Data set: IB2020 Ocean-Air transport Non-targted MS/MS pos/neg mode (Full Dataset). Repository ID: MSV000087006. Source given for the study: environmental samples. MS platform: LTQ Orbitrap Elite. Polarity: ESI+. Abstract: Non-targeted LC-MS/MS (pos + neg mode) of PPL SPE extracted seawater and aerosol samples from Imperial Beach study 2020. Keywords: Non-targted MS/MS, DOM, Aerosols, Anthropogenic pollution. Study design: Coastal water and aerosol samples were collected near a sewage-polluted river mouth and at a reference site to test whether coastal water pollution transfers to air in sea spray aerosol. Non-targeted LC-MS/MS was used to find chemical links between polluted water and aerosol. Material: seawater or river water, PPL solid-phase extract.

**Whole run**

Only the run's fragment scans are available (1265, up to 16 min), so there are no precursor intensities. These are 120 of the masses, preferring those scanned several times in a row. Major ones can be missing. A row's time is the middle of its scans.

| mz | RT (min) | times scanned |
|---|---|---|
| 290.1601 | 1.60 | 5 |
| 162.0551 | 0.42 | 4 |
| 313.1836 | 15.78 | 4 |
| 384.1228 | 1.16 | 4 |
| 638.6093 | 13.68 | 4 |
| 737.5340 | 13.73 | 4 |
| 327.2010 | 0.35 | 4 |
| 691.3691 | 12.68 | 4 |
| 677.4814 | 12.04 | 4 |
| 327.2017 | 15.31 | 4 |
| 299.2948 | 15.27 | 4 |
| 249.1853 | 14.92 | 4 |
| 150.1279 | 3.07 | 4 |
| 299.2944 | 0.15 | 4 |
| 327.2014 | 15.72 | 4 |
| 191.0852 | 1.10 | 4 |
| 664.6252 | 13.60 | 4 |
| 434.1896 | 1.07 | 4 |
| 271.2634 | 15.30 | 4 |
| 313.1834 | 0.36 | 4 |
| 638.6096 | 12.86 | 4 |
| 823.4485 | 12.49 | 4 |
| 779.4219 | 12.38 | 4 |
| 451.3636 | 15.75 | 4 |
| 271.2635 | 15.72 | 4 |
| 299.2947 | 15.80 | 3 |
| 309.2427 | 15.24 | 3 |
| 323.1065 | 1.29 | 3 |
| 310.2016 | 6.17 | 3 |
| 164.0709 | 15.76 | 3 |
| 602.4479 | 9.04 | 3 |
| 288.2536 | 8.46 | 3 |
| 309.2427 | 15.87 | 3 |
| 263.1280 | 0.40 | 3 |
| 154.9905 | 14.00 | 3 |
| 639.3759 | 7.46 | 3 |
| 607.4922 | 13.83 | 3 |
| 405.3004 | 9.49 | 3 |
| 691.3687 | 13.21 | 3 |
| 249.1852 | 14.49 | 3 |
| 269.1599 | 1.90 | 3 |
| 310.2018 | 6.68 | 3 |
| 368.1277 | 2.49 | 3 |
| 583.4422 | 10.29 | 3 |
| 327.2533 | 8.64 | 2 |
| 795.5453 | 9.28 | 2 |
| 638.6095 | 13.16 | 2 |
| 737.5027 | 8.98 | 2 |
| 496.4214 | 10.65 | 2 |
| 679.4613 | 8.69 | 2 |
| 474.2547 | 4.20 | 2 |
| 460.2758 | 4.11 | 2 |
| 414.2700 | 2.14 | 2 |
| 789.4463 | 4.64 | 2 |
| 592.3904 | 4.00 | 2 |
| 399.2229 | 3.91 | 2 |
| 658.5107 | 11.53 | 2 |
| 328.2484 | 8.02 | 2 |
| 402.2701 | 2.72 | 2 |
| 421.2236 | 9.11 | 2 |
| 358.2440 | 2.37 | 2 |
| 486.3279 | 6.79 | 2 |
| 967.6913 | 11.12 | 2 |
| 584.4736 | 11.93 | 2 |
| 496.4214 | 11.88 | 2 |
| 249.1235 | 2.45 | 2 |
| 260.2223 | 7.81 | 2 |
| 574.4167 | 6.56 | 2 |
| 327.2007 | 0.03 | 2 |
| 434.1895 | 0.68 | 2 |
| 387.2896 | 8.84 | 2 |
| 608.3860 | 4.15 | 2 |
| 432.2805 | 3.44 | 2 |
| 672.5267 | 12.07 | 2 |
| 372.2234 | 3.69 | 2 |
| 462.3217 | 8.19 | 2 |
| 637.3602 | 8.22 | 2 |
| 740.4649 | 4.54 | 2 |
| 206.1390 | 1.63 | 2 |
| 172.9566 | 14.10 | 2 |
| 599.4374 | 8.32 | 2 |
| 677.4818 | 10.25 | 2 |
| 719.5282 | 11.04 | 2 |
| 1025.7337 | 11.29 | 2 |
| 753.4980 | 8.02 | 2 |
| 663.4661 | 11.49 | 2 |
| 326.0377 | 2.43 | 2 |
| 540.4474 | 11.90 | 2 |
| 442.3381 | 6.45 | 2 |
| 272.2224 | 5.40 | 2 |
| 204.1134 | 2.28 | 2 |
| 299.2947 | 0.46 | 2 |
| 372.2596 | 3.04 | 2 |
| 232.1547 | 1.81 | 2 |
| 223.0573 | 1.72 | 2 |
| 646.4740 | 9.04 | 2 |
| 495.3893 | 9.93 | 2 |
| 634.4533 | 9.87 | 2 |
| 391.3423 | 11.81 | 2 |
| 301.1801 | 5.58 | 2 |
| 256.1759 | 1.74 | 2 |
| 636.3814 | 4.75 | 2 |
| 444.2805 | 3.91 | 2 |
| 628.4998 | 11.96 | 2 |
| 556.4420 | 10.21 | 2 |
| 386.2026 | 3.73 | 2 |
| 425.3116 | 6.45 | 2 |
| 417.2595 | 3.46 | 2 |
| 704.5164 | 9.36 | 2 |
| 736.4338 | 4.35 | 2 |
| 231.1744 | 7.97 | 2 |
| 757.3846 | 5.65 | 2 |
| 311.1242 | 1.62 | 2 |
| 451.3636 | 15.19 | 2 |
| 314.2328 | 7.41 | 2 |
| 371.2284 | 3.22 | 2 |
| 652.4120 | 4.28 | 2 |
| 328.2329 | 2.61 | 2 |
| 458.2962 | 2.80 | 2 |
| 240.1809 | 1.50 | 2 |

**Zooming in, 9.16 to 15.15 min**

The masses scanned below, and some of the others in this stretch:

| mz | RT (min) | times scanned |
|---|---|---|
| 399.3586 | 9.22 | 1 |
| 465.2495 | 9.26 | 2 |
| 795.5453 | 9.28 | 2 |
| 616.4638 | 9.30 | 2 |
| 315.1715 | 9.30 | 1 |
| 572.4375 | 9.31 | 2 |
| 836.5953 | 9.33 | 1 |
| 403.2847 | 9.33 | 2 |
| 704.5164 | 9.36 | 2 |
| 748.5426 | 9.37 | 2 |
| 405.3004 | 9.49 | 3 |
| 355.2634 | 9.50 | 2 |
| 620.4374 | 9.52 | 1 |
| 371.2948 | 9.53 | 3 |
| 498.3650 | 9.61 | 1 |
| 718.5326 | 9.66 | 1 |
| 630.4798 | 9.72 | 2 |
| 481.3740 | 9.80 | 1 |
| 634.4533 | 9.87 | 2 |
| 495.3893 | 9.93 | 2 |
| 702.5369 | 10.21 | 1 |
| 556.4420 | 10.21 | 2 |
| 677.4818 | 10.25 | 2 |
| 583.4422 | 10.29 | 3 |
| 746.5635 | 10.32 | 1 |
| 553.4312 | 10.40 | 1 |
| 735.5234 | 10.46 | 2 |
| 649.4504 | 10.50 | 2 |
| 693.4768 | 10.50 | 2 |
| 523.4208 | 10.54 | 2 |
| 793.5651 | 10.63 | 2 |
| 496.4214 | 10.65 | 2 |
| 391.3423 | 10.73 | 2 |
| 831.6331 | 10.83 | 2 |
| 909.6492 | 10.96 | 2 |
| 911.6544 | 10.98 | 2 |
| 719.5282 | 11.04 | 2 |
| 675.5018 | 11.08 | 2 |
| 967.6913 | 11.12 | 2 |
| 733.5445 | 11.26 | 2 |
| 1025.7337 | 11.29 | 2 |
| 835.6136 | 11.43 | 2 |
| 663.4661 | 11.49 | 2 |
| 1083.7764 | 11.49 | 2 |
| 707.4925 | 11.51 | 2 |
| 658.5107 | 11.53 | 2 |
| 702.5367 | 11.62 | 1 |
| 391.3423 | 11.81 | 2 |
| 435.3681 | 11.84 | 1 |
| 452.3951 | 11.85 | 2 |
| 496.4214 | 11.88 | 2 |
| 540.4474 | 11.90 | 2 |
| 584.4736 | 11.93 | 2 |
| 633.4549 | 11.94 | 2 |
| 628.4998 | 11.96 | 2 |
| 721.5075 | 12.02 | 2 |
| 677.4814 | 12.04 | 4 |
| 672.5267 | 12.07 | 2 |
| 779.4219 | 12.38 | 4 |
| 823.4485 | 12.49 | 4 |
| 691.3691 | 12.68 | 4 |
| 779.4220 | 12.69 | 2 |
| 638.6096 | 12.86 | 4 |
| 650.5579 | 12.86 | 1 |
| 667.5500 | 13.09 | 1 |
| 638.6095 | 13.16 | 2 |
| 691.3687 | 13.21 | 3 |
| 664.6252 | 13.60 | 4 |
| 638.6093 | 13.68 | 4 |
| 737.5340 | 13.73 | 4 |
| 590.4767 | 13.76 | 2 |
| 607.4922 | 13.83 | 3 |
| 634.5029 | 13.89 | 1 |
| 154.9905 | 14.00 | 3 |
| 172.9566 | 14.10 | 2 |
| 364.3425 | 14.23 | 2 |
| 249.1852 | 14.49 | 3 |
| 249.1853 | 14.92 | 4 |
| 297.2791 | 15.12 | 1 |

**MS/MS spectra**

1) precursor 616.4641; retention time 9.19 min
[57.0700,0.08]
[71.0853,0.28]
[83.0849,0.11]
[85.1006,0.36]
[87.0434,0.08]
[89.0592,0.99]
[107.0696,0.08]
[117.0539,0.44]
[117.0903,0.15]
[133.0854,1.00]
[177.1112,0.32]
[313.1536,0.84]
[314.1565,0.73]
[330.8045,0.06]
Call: Ion C30H66NO11+, likely [M+NH4]+ of C30H62O11; structure open.
Fragment ions: 57.0700 C4H9+ | 71.0853 C5H11+ | 83.0849 C6H11+ | 85.1006 C6H13+ | 87.0434 C4H7O2+ | 89.0592 C4H9O2+ | 107.0696 C4H11O3+ | 117.0539 C5H9O3+ | 117.0903 C6H13O2+ | 133.0854 C6H13O3+ | 177.1112 C8H17O4+
Possible structures for C30H62O11 [M+NH4]+ (probability): 0.44 CCCCCCCCCCOCCOCCOCCOCCOCCOCCOCCOCCOCCOCCO | 0.56 not listed

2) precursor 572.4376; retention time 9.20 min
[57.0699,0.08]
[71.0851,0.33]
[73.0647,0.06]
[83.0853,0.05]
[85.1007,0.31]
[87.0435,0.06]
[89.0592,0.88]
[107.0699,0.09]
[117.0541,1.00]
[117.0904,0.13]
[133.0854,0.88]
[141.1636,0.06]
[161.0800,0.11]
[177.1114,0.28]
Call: Tentatively CCCCCCCCCCOCCOCCOCCOCCOCCOCCOCCOCCOCCO or a related isomer (C28H58O10, [M+NH4]+).
Fragment ions: 57.0699 C4H9+ | 71.0851 C5H11+ | 73.0647 C4H9O+ | 83.0853 C6H11+ | 85.1007 C6H13+ | 87.0435 C4H7O2+ | 89.0592 C4H9O2+ | 107.0699 C4H11O3+ | 117.0541 C5H9O3+ | 117.0904 C6H13O2+ | 133.0854 C6H13O3+ | 141.1636 C10H21+ | 161.0800 C7H13O4+ | 177.1114 C8H17O4+

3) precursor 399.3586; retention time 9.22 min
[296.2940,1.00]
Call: Ion C23H47N2O3+, likely [M+H]+ of C23H46N2O3; structure open. This scan alone may not settle the call.
Fragment ions: 296.2940 C19H38NO+
Possible structures for C23H46N2O3 [M+H]+ (probability): 0.38 pendecamaine, CCCCCCCCCCCCCCCC(=O)NCCC[N+](C)(C)CC(=O)[O-] | 0.62 not listed

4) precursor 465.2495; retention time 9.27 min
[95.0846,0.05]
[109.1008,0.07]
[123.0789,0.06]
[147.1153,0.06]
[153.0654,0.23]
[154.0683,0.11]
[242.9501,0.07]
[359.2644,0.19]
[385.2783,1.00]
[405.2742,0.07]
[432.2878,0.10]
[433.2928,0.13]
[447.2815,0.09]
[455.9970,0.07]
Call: Low-mass fragments fit 153.0654 C7H9N2O2+, 109.1008 C8H13+.

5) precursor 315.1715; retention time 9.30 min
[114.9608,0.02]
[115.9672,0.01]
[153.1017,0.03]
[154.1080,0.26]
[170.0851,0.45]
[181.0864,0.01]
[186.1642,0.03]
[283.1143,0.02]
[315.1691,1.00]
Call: Low-mass fragments fit 154.1080 C6H12N5+, 153.1017 C8H13N2O+.

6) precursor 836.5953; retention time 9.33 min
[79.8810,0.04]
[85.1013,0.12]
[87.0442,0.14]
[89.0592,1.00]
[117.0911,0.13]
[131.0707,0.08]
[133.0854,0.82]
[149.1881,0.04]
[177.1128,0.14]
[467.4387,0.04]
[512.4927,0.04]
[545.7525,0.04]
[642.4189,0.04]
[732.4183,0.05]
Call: Ion C40H86NO16+, likely [M+NH4]+ of C40H82O16; structure open.
Fragment ions: 85.1013 C6H13+ | 87.0442 C4H7O2+ | 89.0592 C4H9O2+ | 117.0911 C6H13O2+ | 131.0707 C6H11O3+ | 133.0854 C6H13O3+

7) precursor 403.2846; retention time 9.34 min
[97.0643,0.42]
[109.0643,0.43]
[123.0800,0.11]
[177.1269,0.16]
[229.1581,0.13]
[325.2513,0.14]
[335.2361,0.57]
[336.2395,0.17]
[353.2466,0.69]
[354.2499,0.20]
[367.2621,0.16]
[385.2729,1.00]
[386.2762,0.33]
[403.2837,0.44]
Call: The ion is C25H39O4+.
Fragment ions: 97.0643 C6H9O+ | 109.0643 C7H9O+ | 123.0800 C8H11O+ | 177.1269 C12H17O+ | 229.1581 C16H21O+ | 325.2513 C23H33O+ (C2H6O3 lost) | 335.2361 C24H31O+ | 353.2466 C24H33O2+ | 367.2621 C25H35O2+ (2 H2O lost) | 385.2729 C25H37O3+ (H2O lost) | 403.2837 C25H39O4+ precursor

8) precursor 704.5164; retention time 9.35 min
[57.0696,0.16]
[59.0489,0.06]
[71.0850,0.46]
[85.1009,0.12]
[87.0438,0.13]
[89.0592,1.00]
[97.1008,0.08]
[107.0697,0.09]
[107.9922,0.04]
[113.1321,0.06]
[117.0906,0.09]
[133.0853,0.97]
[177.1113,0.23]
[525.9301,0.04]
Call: Tentatively CCCCCCCCCCOCCOCCOCCOCCOCCOCCOCCOCCOCCOCCOCCOCCO or a related isomer (C34H70O13, [M+NH4]+).
Fragment ions: 57.0696 C4H9+ | 59.0489 C3H7O+ | 71.0850 C5H11+ | 85.1009 C6H13+ | 87.0438 C4H7O2+ | 89.0592 C4H9O2+ | 97.1008 C7H13+ | 107.0697 C4H11O3+ | 113.1321 C8H17+ | 117.0906 C6H13O2+ | 133.0853 C6H13O3+ | 177.1113 C8H17O4+

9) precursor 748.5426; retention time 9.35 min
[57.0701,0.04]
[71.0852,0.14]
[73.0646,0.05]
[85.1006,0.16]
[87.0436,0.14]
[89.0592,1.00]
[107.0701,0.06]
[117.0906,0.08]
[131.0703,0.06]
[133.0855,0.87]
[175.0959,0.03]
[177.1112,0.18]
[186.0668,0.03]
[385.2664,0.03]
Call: Tentatively CCCCCCCCCCOCCOCCOCCOCCOCCOCCOCCOCCOCCOCCOCCOCCOCCO or a related isomer (C36H74O14, [M+NH4]+).
Fragment ions: 57.0701 C4H9+ | 71.0852 C5H11+ | 73.0646 C4H9O+ | 85.1006 C6H13+ | 87.0436 C4H7O2+ | 89.0592 C4H9O2+ | 107.0701 C4H11O3+ | 117.0906 C6H13O2+ | 131.0703 C6H11O3+ | 133.0855 C6H13O3+ | 177.1112 C8H17O4+

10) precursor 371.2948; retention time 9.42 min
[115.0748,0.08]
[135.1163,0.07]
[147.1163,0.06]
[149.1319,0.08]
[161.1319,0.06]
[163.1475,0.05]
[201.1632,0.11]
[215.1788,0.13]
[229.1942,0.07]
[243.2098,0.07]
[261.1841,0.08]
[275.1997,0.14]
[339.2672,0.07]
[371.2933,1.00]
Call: The ion is C25H39O2+.
Fragment ions: 115.0748 C6H11O2+ | 135.1163 C10H15+ | 147.1163 C11H15+ | 149.1319 C11H17+ | 161.1319 C12H17+ | 163.1475 C12H19+ | 201.1632 C15H21+ | 215.1788 C16H23+ | 229.1942 C17H25+ | 243.2098 C18H27+ | 261.1841 C17H25O2+ | 275.1997 C18H27O2+ (C7H12 lost) | 339.2672 C24H35O+ (CH4O lost) | 371.2933 C25H39O2+ precursor

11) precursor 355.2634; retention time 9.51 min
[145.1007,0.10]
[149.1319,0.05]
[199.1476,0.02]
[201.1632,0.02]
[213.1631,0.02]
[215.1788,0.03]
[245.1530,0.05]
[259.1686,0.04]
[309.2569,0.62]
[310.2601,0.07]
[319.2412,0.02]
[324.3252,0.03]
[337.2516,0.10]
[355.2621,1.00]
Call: The ion is C24H35O2+.
Fragment ions: 145.1007 C11H13+ | 149.1319 C11H17+ | 215.1788 C16H23+ | 245.1530 C16H21O2+ | 259.1686 C17H23O2+ (C7H12 lost) | 309.2569 C23H33+ (CH2O2 lost) | 337.2516 C24H33O+ (H2O lost) | 355.2621 C24H35O2+ precursor

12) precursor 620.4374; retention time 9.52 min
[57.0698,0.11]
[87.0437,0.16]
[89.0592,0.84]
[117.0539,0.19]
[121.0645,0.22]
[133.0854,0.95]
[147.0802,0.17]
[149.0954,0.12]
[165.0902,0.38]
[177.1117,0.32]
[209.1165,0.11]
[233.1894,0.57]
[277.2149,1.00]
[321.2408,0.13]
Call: Level 3: related to the [M+NH4]+ ion of Nonoxynol-9, CCCCCCCCCc1ccc(OCCOCCOCCOCCOCCOCCOCCOCCOCCO)cc1, with -CH2 (-14.0157 Da). Formula C32H58O10, [M+NH4]+. Most simply one CH2 fewer (demethylated form or lower homolog), position undetermined. The formula is firmer than the structure.
Fragment ions: 57.0698 C4H9+ | 87.0437 C4H7O2+ | 89.0592 C4H9O2+ | 117.0539 C5H9O3+ | 121.0645 C8H9O+ | 133.0854 C6H13O3+ | 147.0802 C10H11O+ | 149.0954 C10H13O+ | 165.0902 C10H13O2+ | 177.1117 C8H17O4+ | 209.1165 C12H17O3+ | 233.1894 C16H25O+ | 277.2149 C18H29O2+ | 321.2408 C20H33O3+

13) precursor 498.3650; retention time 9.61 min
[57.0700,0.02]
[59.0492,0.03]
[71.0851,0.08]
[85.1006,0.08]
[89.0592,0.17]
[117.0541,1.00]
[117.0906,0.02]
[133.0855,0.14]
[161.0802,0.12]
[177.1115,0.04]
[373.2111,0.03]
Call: Ion C24H52NO9+, likely [M+NH4]+ of C24H48O9; structure open.
Fragment ions: 71.0851 C5H11+ | 85.1006 C6H13+ | 89.0592 C4H9O2+ | 117.0541 C5H9O3+ | 133.0855 C6H13O3+ | 161.0802 C7H13O4+ | 177.1115 C8H17O4+
Possible structures for C24H48O9 [M+NH4]+ (probability): 0.22 CCCCCCCCCOCCOCCOCCOCCOCCOCCOCC(=O)OC (in silico) | 0.78 not listed

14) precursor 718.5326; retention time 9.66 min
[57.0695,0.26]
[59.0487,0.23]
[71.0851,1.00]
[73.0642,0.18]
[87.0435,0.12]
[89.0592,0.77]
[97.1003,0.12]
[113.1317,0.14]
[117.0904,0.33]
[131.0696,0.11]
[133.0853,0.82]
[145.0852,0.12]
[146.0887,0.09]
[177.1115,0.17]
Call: Best ion formula, uncertain: C35H76NO13+.
Fragment ions: 57.0695 C4H9+ | 59.0487 C3H7O+ | 71.0851 C5H11+ | 73.0642 C4H9O+ | 87.0435 C4H7O2+ | 89.0592 C4H9O2+ | 97.1003 C7H13+ | 113.1317 C8H17+ | 117.0904 C6H13O2+ | 131.0696 C6H11O3+ | 133.0853 C6H13O3+ | 145.0852 C7H13O3+ | 177.1115 C8H17O4+
Possible structures for C35H72O13 [M+NH4]+ (probability): 0.21 CCCCCCCCOCC(C)OCC(C)OCC(C)OCCOCCOCCOCCOCCOCCOCCOCCOCCO (in silico) | 0.79 not listed

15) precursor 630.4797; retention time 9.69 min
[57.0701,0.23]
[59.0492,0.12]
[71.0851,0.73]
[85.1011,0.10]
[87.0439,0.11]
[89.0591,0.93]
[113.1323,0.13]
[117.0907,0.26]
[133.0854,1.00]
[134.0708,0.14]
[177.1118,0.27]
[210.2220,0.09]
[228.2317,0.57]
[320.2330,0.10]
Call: The ion is C31H68NO11+.
Fragment ions: 57.0701 C4H9+ | 59.0492 C3H7O+ | 71.0851 C5H11+ | 85.1011 C6H13+ | 87.0439 C4H7O2+ | 89.0591 C4H9O2+ | 113.1323 C8H17+ | 117.0907 C6H13O2+ | 133.0854 C6H13O3+ | 177.1118 C8H17O4+ | 228.2317 C14H30NO+

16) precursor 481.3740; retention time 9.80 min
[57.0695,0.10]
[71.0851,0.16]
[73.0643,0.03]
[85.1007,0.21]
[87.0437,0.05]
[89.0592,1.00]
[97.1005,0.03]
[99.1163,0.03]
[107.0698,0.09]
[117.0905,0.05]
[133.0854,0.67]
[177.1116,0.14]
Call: The ion is C25H53O8+.
Fragment ions: 57.0695 C4H9+ | 71.0851 C5H11+ | 85.1007 C6H13+ | 87.0437 C4H7O2+ | 89.0592 C4H9O2+ | 107.0698 C4H11O3+ | 117.0905 C6H13O2+ | 133.0854 C6H13O3+ | 177.1116 C8H17O4+

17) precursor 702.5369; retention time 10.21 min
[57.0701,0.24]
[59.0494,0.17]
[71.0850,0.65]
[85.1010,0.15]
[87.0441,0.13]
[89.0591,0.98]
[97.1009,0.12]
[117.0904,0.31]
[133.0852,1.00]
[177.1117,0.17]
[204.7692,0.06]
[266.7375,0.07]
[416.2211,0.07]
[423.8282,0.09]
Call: Ion C35H76NO12+, likely [M+NH4]+ of C35H72O12; structure open.
Fragment ions: 57.0701 C4H9+ | 59.0494 C3H7O+ | 71.0850 C5H11+ | 85.1010 C6H13+ | 87.0441 C4H7O2+ | 89.0591 C4H9O2+ | 97.1009 C7H13+ | 117.0904 C6H13O2+ | 133.0852 C6H13O3+ | 177.1117 C8H17O4+

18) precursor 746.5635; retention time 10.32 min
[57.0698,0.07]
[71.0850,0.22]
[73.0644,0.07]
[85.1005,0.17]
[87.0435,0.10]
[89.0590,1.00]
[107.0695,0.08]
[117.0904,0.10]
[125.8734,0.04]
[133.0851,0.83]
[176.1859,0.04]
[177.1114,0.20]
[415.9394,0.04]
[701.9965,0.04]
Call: Ion C37H80NO13+, likely [M+NH4]+ of C37H76O13; structure open. Likely class: Organooxygen compounds.
Fragment ions: 57.0698 C4H9+ | 71.0850 C5H11+ | 73.0644 C4H9O+ | 85.1005 C6H13+ | 87.0435 C4H7O2+ | 89.0590 C4H9O2+ | 107.0695 C4H11O3+ | 117.0904 C6H13O2+ | 133.0851 C6H13O3+ | 177.1114 C8H17O4+

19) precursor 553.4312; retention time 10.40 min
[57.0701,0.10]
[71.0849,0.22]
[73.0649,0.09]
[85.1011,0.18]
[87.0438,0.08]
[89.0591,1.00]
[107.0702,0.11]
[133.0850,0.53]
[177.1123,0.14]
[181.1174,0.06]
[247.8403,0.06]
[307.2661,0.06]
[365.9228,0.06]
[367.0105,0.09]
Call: Ion C29H61O9+, likely [M+H]+ of C29H60O9; structure open. Likely class: Organooxygen compounds.
Fragment ions: 57.0701 C4H9+ | 71.0849 C5H11+ | 73.0649 C4H9O+ | 85.1011 C6H13+ | 87.0438 C4H7O2+ | 89.0591 C4H9O2+ | 107.0702 C4H11O3+ | 133.0850 C6H13O3+ | 177.1123 C8H17O4+
Possible structures for C29H60O9 [M+H]+ (probability): 0.27 CCCCCCCCCCCCCOCCOCCOCCOCCOCCOCCOCCOCCO | 0.03 CCCCCCC(C)CCCCCOCCOCCOCCOCCOCCOCCOCCOCCO (in silico) | 0.70 not listed

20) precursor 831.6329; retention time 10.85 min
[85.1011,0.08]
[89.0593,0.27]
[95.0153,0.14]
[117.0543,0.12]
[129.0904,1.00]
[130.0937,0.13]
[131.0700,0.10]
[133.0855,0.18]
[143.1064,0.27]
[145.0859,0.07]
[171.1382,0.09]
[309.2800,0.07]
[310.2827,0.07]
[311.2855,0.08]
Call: Low-mass fragments fit 145.0859 C7H13O3+, 143.1064 C8H15O2+, 133.0855 C6H13O3+, 131.0700 C6H11O3+, 129.0904 C7H13O2+, 117.0543 C5H9O3+, 89.0593 C4H9O2+, 85.1011 C6H13+.

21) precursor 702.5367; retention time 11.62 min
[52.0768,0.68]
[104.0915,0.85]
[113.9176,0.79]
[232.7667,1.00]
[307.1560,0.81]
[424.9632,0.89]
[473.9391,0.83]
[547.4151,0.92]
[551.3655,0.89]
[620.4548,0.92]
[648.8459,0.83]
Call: Best ion formula, uncertain: C35H76NO12+. This scan alone may not settle the call.

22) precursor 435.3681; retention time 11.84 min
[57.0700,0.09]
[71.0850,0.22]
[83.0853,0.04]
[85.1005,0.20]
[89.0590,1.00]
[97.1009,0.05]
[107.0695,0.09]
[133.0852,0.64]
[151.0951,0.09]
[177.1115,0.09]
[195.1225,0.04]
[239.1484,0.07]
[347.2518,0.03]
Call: Tentatively CCCCCCCCCCCCCCOCCOCCOCCOCCOCCO or a related isomer (C24H50O6, [M+H]+).
Fragment ions: 57.0700 C4H9+ | 71.0850 C5H11+ | 83.0853 C6H11+ | 85.1005 C6H13+ | 97.1009 C7H13+ | 107.0695 C4H11O3+ | 151.0951 C6H15O4+ | 239.1484 C10H23O6+

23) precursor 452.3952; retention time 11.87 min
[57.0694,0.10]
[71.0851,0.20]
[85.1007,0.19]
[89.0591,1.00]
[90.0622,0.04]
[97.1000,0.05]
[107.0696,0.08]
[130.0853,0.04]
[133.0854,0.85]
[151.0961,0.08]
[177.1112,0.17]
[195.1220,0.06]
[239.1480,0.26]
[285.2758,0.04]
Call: Elutes with scan 22, and the two masses fit one molecule, C24H50O6, as [M+H]+ there and [M+NH4]+ here. Likely CCCCCCCCCCCCCCOCCOCCOCCOCCOCCO or a close isomer (C24H50O6, [M+NH4]+). Likely class: Organooxygen compounds.
Fragment ions: 57.0694 C4H9+ | 71.0851 C5H11+ | 85.1007 C6H13+ | 97.1000 C7H13+ | 107.0696 C4H11O3+ | 151.0961 C6H15O4+ | 195.1220 C8H19O5+ | 239.1480 C10H23O6+

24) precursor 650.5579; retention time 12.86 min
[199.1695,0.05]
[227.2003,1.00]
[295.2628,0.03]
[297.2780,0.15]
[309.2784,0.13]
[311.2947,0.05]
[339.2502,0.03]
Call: Ranked ion formulas (unconfirmed): C36H76NO8+ 0.49.

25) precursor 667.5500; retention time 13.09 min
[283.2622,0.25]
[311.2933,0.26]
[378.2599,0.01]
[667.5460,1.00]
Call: Ranked ion formulas (unconfirmed): C40H75O7+ 0.32.

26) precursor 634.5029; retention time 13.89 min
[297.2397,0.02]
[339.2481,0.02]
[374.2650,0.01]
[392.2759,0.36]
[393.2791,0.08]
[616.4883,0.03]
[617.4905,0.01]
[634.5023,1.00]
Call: Ranked ion formulas (unconfirmed): C36H69NNaO6+ 0.18.

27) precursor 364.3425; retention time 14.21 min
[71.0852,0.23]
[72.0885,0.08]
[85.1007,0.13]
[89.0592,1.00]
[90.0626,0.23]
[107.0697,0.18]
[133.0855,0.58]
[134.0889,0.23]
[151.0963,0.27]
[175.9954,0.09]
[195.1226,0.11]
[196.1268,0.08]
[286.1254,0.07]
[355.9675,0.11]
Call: Tentatively 2-[2-(2-tetradecoxyethoxy)ethoxy]ethanol, CCCCCCCCCCCCCCOCCOCCOCCO or a related isomer (C20H42O4, [M+NH4]+).
Fragment ions: 71.0852 C5H11+ | 85.1007 C6H13+ | 107.0697 C4H11O3+ | 151.0963 C6H15O4+
Possible structures for C20H42O4 [M+NH4]+ (probability): 0.49 2-[2-(2-tetradecoxyethoxy)ethoxy]ethanol, CCCCCCCCCCCCCCOCCOCCOCCO | 0.51 not listed

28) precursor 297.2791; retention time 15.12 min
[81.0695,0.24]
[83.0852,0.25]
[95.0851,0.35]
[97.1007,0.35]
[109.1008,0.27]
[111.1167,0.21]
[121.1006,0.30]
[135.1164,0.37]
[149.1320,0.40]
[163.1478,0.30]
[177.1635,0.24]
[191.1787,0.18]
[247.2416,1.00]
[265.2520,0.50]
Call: Ion C19H37O2+, likely [M+H]+ of C19H36O2; structure open.
Fragment ions: 81.0695 C6H9+ | 83.0852 C6H11+ | 95.0851 C7H11+ | 97.1007 C7H13+ | 109.1008 C8H13+ | 111.1167 C8H15+ | 121.1006 C9H13+ | 135.1164 C10H15+ | 149.1320 C11H17+ | 163.1478 C12H19+ | 247.2416 C18H31+ | 265.2520 C18H33O+ (CH4O lost)

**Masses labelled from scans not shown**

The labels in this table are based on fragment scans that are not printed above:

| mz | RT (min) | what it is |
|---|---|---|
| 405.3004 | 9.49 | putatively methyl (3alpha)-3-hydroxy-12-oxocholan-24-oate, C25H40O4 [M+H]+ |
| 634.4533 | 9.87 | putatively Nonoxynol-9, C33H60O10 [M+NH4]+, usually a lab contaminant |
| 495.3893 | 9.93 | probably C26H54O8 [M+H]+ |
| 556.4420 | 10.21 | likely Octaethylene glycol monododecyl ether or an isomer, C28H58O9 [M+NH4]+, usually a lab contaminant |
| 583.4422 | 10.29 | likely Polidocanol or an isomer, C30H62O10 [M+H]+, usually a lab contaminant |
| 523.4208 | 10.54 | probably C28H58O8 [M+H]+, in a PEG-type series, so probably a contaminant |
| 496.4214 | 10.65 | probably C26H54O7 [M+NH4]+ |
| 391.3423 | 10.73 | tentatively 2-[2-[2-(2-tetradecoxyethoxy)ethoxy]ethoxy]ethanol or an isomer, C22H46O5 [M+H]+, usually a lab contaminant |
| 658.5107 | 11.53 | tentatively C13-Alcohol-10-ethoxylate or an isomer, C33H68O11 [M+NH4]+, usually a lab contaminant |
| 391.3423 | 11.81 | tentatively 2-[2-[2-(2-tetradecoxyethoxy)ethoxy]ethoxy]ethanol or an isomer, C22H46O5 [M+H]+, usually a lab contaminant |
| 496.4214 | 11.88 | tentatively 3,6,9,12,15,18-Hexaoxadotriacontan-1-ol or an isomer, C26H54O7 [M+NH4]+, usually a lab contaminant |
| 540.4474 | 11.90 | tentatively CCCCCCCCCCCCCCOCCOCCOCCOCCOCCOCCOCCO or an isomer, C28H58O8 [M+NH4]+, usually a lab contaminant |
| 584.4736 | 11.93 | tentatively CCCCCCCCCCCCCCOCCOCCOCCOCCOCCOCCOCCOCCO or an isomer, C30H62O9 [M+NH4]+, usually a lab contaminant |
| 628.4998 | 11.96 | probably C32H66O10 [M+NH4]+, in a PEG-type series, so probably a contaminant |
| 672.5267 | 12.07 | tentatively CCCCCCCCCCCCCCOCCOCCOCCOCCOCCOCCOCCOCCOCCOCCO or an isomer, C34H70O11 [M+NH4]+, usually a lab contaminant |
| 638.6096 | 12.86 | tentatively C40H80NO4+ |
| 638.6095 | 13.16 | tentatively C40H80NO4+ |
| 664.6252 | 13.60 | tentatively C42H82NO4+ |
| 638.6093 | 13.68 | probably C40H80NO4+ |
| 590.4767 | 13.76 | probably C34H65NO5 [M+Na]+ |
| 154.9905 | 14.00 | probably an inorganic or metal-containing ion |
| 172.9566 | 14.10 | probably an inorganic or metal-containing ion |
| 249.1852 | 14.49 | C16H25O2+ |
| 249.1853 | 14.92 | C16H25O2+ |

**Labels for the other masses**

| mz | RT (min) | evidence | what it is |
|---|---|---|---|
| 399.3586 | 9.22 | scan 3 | probably C23H46N2O3 [M+H]+ |
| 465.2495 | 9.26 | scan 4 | not assigned |
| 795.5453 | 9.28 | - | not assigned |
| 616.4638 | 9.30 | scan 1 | probably C30H62O11 [M+NH4]+, in a PEG-type series, so probably a contaminant |
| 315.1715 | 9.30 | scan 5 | not assigned |
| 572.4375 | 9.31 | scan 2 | tentatively CCCCCCCCCCOCCOCCOCCOCCOCCOCCOCCOCCOCCO or an isomer, C28H58O10 [M+NH4]+, usually a lab contaminant |
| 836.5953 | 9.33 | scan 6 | probably C40H82O16 [M+NH4]+ |
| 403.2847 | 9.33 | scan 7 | C25H39O4+ |
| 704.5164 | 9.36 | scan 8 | tentatively CCCCCCCCCCOCCOCCOCCOCCOCCOCCOCCOCCOCCOCCOCCOCCO or an isomer, C34H70O13 [M+NH4]+, usually a lab contaminant |
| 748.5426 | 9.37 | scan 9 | tentatively CCCCCCCCCCOCCOCCOCCOCCOCCOCCOCCOCCOCCOCCOCCOCCOCCO or an isomer, C36H74O14 [M+NH4]+, usually a lab contaminant |
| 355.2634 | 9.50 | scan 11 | C24H35O2+ |
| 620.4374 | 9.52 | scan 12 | probably C32H58O10 [M+NH4]+ |
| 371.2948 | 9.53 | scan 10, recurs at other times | C25H39O2+ (perhaps background, or a peak's tail) |
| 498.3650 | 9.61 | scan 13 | probably C24H48O9 [M+NH4]+ |
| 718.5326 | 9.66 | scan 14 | tentatively C35H76NO13+ |
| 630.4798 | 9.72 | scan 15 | C31H68NO11+ |
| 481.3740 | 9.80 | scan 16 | C25H53O8+ |
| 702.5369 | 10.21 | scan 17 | probably C35H72O12 [M+NH4]+ |
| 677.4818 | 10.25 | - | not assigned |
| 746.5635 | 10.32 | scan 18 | probably C37H76O13 [M+NH4]+ |
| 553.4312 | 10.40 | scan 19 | probably C29H60O9 [M+H]+, in a PEG-type series, so probably a contaminant |
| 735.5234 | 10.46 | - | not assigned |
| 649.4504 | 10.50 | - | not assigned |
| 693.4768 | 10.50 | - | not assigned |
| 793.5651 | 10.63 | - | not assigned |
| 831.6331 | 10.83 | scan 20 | not assigned |
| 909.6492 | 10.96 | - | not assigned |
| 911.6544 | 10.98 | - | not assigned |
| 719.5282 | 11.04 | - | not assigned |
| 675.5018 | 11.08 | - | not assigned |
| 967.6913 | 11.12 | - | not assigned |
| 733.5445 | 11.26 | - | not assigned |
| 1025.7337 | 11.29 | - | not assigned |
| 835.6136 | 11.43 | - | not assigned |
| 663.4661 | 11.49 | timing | probably [M+Na]+ of the molecule that gives 658.5107 (tentatively C13-Alcohol-10-ethoxylate or an isomer), usually a lab contaminant |
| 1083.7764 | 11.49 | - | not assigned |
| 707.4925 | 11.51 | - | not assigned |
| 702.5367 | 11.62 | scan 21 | tentatively C35H76NO12+ |
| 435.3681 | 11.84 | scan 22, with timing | probably [M+H]+ of the molecule that gives 452.3951 (likely CCCCCCCCCCCCCCOCCOCCOCCOCCOCCO or an isomer), usually a lab contaminant |
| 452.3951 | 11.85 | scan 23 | likely CCCCCCCCCCCCCCOCCOCCOCCOCCOCCO or an isomer, C24H50O6 [M+NH4]+, usually a lab contaminant |
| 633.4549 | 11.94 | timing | probably [M+Na]+ of the molecule that gives 628.4998 (C32H66O10), in a PEG-type series, so probably a contaminant |
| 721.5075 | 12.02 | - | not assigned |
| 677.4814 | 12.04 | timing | probably [M+Na]+ of the molecule that gives 672.5267 (C34H70O11), usually a lab contaminant |
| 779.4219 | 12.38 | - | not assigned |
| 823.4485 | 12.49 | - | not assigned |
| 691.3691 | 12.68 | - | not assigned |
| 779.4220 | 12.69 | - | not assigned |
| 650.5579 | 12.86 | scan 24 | not assigned |
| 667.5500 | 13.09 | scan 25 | not assigned |
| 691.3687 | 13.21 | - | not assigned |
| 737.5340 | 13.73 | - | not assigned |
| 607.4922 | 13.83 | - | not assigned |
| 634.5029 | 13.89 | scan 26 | not assigned |
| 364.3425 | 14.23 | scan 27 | tentatively 2-[2-(2-tetradecoxyethoxy)ethoxy]ethanol or an isomer, C20H42O4 [M+NH4]+, usually a lab contaminant |
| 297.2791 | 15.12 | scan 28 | probably C19H36O2 [M+H]+ |

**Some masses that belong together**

- At 11.53 min, 2 masses probably come from one molecule, tentatively C13-Alcohol-10-ethoxylate or an isomer (C33H68O11), usually a lab contaminant: 658.5107 [M+NH4]+ and 663.4661 [M+Na]+.
- At 11.85 min, 2 masses probably come from one molecule, likely CCCCCCCCCCCCCCOCCOCCOCCOCCOCCO or an isomer (C24H50O6), usually a lab contaminant: 452.3951 [M+NH4]+ and 435.3681 [M+H]+.
- At 11.96 min, 2 masses probably come from one molecule, C32H66O10, in a PEG-type series, so probably a contaminant: 628.4998 [M+NH4]+ and 633.4549 [M+Na]+.
- At 12.07 min, 2 masses probably come from one molecule, tentatively CCCCCCCCCCCCCCOCCOCCOCCOCCOCCOCCOCCOCCOCCOCCO or an isomer (C34H70O11), usually a lab contaminant: 672.5267 [M+NH4]+ and 677.4814 [M+Na]+.